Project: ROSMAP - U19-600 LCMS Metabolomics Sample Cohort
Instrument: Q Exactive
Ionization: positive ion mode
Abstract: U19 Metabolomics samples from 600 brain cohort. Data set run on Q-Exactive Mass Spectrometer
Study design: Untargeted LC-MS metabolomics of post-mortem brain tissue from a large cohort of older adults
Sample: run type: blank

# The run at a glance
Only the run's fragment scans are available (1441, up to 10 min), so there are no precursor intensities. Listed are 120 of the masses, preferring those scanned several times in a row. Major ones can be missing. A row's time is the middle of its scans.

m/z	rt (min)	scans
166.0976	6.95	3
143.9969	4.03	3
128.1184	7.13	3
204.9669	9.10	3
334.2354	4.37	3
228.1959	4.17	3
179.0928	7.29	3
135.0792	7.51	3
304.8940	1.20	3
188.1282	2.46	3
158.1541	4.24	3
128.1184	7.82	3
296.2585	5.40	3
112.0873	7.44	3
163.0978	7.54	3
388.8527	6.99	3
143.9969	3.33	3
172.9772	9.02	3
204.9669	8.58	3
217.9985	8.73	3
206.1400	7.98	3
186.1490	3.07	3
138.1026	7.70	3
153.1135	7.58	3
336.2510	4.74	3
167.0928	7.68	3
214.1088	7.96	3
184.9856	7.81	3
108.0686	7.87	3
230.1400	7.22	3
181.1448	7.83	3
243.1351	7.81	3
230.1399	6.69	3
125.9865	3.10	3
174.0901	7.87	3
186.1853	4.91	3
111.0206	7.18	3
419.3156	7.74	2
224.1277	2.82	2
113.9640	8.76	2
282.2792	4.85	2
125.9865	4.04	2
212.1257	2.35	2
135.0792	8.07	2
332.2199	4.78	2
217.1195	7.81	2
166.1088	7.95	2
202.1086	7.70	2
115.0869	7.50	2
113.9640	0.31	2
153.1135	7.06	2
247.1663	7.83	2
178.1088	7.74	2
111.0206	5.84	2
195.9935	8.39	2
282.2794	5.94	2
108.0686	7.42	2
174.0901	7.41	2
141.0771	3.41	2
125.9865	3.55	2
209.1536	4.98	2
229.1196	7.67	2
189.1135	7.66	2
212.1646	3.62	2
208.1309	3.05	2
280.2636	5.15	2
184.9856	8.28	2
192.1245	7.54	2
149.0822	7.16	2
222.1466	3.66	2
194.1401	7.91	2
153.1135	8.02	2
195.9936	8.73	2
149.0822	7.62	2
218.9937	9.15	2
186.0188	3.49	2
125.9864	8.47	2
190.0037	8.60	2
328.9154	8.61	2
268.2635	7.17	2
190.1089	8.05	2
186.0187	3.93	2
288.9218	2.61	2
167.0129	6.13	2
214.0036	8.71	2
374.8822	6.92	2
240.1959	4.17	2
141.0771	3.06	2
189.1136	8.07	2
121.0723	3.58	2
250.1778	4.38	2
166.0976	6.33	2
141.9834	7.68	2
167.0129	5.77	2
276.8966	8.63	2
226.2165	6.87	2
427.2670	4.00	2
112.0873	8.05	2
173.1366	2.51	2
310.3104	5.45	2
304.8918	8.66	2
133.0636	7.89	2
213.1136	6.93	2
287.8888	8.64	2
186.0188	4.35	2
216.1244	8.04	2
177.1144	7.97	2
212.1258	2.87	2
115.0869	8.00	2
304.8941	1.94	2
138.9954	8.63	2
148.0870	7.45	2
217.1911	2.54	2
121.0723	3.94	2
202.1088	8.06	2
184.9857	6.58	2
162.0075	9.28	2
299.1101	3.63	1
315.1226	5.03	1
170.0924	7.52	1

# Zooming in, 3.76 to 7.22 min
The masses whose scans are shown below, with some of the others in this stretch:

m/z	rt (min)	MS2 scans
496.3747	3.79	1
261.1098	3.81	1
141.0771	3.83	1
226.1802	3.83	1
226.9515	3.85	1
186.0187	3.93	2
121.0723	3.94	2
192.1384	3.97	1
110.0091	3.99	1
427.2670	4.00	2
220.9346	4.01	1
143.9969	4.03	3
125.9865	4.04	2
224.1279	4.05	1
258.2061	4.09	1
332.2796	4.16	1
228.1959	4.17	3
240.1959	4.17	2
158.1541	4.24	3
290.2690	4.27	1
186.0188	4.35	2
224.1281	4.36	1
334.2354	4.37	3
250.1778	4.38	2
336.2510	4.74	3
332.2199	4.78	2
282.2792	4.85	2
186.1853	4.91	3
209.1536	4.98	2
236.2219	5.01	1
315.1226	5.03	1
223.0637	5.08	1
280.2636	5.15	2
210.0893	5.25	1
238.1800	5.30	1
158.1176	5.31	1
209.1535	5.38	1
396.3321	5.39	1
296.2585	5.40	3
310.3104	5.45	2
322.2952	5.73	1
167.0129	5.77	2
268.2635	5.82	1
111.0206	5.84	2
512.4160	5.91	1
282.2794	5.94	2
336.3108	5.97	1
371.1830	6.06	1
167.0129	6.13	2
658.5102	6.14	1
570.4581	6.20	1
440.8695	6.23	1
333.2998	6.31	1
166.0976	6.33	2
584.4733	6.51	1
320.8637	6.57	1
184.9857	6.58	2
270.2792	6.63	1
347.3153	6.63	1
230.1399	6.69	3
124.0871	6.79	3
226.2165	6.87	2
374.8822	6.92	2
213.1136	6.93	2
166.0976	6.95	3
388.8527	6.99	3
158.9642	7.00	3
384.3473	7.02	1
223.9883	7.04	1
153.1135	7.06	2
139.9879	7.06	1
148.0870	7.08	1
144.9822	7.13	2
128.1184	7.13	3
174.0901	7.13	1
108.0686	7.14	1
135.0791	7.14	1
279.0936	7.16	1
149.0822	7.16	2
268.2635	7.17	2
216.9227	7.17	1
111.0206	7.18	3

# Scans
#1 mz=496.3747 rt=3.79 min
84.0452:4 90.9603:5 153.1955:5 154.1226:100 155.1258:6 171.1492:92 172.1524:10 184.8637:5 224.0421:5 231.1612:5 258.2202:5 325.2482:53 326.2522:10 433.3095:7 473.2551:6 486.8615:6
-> Candidate ion formulas, none certain: C27H50N3O5+ 0.19.

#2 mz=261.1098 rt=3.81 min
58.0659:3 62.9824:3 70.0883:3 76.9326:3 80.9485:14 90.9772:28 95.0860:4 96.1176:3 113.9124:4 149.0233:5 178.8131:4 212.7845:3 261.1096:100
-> The ion is C13H18NaO4+. This ion alone may not settle the call.

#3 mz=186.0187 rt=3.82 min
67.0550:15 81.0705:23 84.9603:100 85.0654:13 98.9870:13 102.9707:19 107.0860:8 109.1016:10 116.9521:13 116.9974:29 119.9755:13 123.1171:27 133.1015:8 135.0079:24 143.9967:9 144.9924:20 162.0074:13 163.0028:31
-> Unknown.

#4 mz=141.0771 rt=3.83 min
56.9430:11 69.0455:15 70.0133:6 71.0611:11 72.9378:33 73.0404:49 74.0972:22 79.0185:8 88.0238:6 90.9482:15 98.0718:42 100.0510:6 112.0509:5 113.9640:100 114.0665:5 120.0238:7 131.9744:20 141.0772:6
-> Best ion formula, uncertain: C5H9N4O+. Some main peaks are unassigned, so the spectrum may be mixed.

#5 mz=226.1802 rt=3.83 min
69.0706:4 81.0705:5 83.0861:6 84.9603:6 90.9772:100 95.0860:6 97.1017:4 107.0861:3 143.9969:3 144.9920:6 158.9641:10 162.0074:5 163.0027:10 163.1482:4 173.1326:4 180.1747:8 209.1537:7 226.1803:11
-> The ion is C13H24NO2+. A better scan would help confirm this. Some main peaks are unassigned, so the spectrum may be mixed.

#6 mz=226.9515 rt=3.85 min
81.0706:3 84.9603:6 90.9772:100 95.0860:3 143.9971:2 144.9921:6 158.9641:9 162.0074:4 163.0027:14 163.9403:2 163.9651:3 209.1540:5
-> Likely salt cluster ion.

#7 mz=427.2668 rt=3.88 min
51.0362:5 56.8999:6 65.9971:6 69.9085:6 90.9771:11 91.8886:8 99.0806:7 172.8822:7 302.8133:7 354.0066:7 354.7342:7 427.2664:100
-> The ion is C21H40NaO7+. This ion alone may not settle the call.

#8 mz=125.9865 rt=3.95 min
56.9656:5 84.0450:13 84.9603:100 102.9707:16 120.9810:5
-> Reads as calcium adduct ion (CaC3H4NO2+).

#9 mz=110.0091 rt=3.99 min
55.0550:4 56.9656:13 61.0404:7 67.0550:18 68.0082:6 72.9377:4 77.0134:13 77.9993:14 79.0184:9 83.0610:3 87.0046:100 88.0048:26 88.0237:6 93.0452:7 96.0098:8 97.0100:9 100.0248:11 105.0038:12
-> Reads as magnesium adduct ion (MgC3H4NO2+). A better scan would help confirm this.

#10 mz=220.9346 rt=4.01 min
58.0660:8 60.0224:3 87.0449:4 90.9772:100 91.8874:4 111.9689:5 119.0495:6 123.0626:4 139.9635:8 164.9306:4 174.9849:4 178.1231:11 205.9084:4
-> Likely inorganic or metal-containing ion.

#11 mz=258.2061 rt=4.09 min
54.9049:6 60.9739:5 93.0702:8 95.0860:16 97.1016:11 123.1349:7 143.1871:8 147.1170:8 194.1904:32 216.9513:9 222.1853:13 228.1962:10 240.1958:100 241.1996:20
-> Likely formula C14H27NO3 ([M+H]+, ion C14H28NO3+).
Peaks: m/z 93.0702 C7H9+ | m/z 95.0860 C7H11+ | m/z 97.1016 C7H13+ | m/z 147.1170 C11H15+ | m/z 194.1904 C13H24N+ (CH2O2 + H2O lost) | m/z 222.1853 C14H24NO+ (2 H2O lost) | m/z 228.1962 C13H26NO2+ (CH2O lost) | m/z 240.1958 C14H26NO2+ (H2O lost)
Possible structures for C14H27NO3 [M+H]+ (probability): CC1NC(CCCCCCCC(=O)O)CCC1O: 0.20 | not listed: 0.80

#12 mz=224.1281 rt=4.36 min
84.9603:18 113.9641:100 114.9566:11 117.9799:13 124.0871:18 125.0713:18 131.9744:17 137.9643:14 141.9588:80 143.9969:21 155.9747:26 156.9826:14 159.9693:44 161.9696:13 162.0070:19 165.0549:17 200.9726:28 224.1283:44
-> Best ion formula, uncertain: C12H18NO3+. This spectrum alone may not be enough to confirm it. Some main peaks are unassigned, so the spectrum may be mixed.

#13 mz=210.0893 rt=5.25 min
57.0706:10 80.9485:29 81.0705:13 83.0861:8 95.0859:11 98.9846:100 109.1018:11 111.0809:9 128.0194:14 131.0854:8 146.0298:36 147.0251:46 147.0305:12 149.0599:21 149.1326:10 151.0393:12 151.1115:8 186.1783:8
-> The ion is C9H17KNO2+. This ion alone may not settle the call.
Peaks: m/z 57.0706 C4H9+ | m/z 81.0705 C6H9+ | m/z 83.0861 C6H11+ | m/z 95.0859 C7H11+ | m/z 98.9846 C2H4KO2+ | m/z 109.1018 C8H13+ | m/z 111.0809 C7H11O+ (C2H6KNO lost)

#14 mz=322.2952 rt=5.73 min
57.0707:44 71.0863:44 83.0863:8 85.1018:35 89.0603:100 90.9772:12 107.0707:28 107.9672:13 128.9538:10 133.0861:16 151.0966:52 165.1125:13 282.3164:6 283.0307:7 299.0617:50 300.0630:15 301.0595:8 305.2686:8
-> Likely formula C17H36O4 ([M+NH4]+, ion C17H40NO4+). Likely class: Organooxygen compounds.
Peaks: m/z 57.0707 C4H9+ | m/z 71.0863 C5H11+ | m/z 83.0863 C6H11+ | m/z 85.1018 C6H13+ | m/z 107.0707 C4H11O3+ | m/z 151.0966 C6H15O4+ | m/z 165.1125 C7H17O4+ | m/z 305.2686 C17H37O4+ (NH3 lost)
Possible structures for C17H36O4 [M+NH4]+ (probability): 2-[2-(2-undecoxyethoxy)ethoxy]ethanol, CCCCCCCCCCCOCCOCCOCCO: 0.49 | 2-[2-[2-(8-methyldecoxy)ethoxy]ethoxy]ethanol, CCC(C)CCCCCCCOCCOCCOCCO: 0.06 | 2-[2-[2-(9-methyldecoxy)ethoxy]ethoxy]ethanol, CC(C)CCCCCCCCOCCOCCOCCO: 0.05 | not listed: 0.40

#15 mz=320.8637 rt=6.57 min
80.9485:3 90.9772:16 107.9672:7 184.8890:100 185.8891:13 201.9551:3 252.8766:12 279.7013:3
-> Likely inorganic or metal-containing ion.

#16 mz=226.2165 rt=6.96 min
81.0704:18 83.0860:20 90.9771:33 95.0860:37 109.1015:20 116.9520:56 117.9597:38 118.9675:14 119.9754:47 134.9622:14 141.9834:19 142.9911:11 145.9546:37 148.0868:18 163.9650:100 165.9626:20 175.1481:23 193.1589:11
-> Likely inorganic or metal-containing ion. A better scan would help confirm this.

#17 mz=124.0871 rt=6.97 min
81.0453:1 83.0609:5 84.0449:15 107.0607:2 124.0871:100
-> The ion is C6H10N3+.

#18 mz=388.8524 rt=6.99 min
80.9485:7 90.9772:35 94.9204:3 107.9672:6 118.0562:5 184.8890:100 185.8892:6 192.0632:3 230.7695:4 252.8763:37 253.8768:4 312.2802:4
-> Likely inorganic or metal-containing ion.

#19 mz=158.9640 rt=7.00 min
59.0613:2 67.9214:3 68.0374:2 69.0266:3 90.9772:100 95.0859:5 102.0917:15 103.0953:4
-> Likely salt cluster ion.

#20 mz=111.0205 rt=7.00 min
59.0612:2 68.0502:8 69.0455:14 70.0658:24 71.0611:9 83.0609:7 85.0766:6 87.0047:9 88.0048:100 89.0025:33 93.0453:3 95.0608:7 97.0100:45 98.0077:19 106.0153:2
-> Not annotated.

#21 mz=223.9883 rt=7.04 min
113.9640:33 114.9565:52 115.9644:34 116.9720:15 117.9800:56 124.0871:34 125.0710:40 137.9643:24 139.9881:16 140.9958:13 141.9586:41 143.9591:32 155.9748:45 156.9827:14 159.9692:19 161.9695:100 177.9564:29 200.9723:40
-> Likely inorganic or metal-containing ion.

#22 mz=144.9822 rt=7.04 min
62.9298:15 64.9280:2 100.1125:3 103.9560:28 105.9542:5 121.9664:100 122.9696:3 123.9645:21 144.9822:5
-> Likely inorganic or metal-containing ion.

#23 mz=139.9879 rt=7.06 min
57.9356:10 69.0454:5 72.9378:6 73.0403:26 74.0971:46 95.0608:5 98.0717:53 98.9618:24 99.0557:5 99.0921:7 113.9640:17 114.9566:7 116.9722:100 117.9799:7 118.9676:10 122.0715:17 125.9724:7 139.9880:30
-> Likely inorganic or metal-containing ion. A better scan would help confirm this.

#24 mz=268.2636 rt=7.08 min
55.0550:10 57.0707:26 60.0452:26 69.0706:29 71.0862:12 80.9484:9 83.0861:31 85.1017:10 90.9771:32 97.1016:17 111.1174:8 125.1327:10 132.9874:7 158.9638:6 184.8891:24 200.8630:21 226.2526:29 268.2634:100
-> Best ion formula, uncertain: C17H34NO+.
Peaks: m/z 55.0550 C4H7+ | m/z 57.0707 C4H9+ | m/z 60.0452 C2H6NO+ | m/z 69.0706 C5H9+ | m/z 71.0862 C5H11+ | m/z 83.0861 C6H11+ | m/z 85.1017 C6H13+ | m/z 97.1016 C7H13+ | m/z 111.1174 C8H15+ | m/z 125.1327 C9H17+ | m/z 268.2634 C17H34NO+ (precursor)
Possible structures for C17H33NO [M+H]+ (probability): N-[(E)-pentadec-2-enyl]acetamide, CCCCCCCCCCCCC=CCNC(C)=O: 0.21 | not listed: 0.79

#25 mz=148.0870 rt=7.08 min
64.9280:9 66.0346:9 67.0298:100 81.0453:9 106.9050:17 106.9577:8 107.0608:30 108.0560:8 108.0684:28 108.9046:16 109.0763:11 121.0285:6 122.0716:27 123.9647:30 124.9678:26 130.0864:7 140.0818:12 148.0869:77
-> Best ion formula, uncertain: C8H10N3+.
Peaks: m/z 66.0346 C4H4N+ (C4H6N2 lost) | m/z 67.0298 C3H3N2+ (C5H7N lost) | m/z 81.0453 C4H5N2+ (C4H5N lost) | m/z 107.0608 C6H7N2+ (C2H3N lost) | m/z 108.0560 C5H6N3+ (C3H4 lost) | m/z 108.0684 C6H8N2+• | m/z 109.0763 C6H9N2+ (C2HN lost) | m/z 122.0716 C6H8N3+ (C2H2 lost) | m/z 148.0869 C8H10N3+ (precursor)

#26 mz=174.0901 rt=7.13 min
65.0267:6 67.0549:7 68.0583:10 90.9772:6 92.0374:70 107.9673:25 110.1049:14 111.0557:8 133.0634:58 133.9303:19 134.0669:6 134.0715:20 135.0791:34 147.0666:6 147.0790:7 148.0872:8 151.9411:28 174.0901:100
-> Fragments with one fitting formula: 134.0715 C7H8N3+, 67.0549 C5H7+.

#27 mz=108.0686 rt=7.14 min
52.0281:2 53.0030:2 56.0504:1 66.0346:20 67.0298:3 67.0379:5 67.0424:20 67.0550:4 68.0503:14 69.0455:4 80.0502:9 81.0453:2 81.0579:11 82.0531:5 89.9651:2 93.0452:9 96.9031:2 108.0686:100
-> Losses from the precursor: HCN to 81.0579. Fragments with one fitting formula: 93.0452 C5H5N2+, 81.0453 C4H5N2+, 80.0502 C5H6N+, 69.0455 C3H5N2+, 68.0503 C4H6N+, 67.0550 C5H7+, 67.0298 C3H3N2+, 66.0346 C4H4N+.

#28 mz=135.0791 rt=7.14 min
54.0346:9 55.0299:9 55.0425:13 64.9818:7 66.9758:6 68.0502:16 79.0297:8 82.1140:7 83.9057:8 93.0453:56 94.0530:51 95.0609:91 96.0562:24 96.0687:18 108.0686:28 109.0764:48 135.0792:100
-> Losses from the precursor: HCN to 108.0686. Fragments with one fitting formula: 95.0609 C5H7N2+, 93.0453 C5H5N2+, 79.0297 C4H3N2+, 68.0502 C4H6N+.

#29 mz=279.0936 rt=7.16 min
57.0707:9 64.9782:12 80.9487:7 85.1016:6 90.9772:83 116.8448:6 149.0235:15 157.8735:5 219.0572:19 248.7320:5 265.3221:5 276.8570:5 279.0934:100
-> The ion is C18H16OP+. A better scan would help confirm this. Some main peaks are unassigned, so the spectrum may be mixed.

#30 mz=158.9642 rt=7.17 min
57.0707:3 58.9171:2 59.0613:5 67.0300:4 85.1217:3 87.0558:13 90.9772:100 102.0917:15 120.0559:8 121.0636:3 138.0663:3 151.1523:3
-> Likely salt cluster ion.

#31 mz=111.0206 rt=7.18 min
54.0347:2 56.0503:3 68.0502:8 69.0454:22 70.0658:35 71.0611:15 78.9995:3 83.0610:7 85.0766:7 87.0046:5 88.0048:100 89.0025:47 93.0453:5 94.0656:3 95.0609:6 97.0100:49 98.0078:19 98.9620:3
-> No annotation.

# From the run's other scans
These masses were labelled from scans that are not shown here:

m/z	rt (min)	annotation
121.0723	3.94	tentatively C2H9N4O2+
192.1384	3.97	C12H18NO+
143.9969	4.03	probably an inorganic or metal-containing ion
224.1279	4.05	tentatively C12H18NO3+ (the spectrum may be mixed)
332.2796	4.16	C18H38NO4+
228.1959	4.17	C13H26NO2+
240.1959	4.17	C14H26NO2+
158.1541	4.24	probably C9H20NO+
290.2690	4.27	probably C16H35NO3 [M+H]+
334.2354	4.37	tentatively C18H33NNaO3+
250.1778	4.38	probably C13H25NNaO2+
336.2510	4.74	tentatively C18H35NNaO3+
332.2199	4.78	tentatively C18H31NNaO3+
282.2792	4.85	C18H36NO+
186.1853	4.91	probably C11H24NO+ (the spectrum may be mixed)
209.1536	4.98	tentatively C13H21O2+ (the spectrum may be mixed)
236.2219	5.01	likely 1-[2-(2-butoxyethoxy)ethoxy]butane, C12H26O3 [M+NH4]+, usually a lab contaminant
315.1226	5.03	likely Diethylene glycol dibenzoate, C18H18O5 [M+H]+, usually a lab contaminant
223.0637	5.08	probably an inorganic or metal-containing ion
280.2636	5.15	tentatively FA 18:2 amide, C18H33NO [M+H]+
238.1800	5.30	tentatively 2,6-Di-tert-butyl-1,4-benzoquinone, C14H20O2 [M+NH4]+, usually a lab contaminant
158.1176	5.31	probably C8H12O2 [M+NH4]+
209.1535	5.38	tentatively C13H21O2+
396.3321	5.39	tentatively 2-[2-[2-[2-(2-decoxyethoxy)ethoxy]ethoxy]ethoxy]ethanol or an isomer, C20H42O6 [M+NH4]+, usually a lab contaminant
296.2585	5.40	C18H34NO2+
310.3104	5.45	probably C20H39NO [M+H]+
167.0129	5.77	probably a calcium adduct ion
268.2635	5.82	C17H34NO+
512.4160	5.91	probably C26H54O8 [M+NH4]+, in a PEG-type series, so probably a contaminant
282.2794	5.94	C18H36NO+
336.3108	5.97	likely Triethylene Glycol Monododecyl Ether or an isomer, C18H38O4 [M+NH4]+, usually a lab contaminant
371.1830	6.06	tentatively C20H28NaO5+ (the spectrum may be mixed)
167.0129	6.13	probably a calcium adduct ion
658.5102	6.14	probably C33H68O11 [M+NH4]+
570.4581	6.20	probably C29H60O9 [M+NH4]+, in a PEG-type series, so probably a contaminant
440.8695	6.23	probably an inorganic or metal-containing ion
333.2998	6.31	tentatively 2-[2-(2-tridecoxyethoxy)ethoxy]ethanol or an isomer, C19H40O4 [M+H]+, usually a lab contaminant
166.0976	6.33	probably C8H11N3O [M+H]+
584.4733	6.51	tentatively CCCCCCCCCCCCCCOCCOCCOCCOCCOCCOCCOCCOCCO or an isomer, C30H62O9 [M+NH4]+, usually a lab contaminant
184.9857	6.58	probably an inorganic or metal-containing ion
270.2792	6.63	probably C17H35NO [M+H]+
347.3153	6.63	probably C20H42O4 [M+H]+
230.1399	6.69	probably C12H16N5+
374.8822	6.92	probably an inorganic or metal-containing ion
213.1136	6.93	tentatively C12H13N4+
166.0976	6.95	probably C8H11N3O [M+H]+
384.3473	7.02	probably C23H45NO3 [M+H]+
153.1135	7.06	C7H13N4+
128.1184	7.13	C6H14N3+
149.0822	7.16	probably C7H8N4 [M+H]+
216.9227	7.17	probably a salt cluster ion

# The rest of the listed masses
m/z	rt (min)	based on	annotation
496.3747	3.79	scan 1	no label
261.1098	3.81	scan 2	probably C13H18NaO4+
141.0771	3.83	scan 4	tentatively C5H9N4O+ (the spectrum may be mixed)
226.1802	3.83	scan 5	probably C13H24NO2+ (the spectrum may be mixed)
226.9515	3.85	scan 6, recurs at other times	probably a salt cluster ion (perhaps background, or a peak's tail)
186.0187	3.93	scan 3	no label
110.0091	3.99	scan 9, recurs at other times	probably a magnesium adduct ion (perhaps background, or a peak's tail)
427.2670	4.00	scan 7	probably C21H40NaO7+
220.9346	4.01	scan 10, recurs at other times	probably an inorganic or metal-containing ion (perhaps background, or a peak's tail)
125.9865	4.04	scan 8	probably a calcium adduct ion
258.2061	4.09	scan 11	probably C14H27NO3 [M+H]+
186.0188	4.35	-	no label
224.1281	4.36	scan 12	tentatively C12H18NO3+ (the spectrum may be mixed)
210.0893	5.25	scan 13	probably C9H17KNO2+
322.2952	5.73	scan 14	probably C17H36O4 [M+NH4]+
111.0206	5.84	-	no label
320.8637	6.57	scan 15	probably an inorganic or metal-containing ion
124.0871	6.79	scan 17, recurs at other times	probably C6H10N3+ (perhaps background, or a peak's tail)
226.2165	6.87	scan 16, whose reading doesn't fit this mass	no label
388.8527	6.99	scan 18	probably an inorganic or metal-containing ion
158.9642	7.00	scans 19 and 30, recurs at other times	probably a salt cluster ion (perhaps background, or a peak's tail)
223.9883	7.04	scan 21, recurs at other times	probably an inorganic or metal-containing ion (perhaps background, or a peak's tail)
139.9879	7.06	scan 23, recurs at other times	probably an inorganic or metal-containing ion (perhaps background, or a peak's tail)
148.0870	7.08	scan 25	tentatively C8H10N3+
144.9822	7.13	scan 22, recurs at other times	probably an inorganic or metal-containing ion (perhaps background, or a peak's tail)
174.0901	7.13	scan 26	no label
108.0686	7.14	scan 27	no label
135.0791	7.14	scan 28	no label
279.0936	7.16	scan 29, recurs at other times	probably C18H16OP+ (the spectrum may be mixed) (perhaps background, or a peak's tail)
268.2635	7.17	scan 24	tentatively C17H34NO+
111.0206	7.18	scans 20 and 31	no label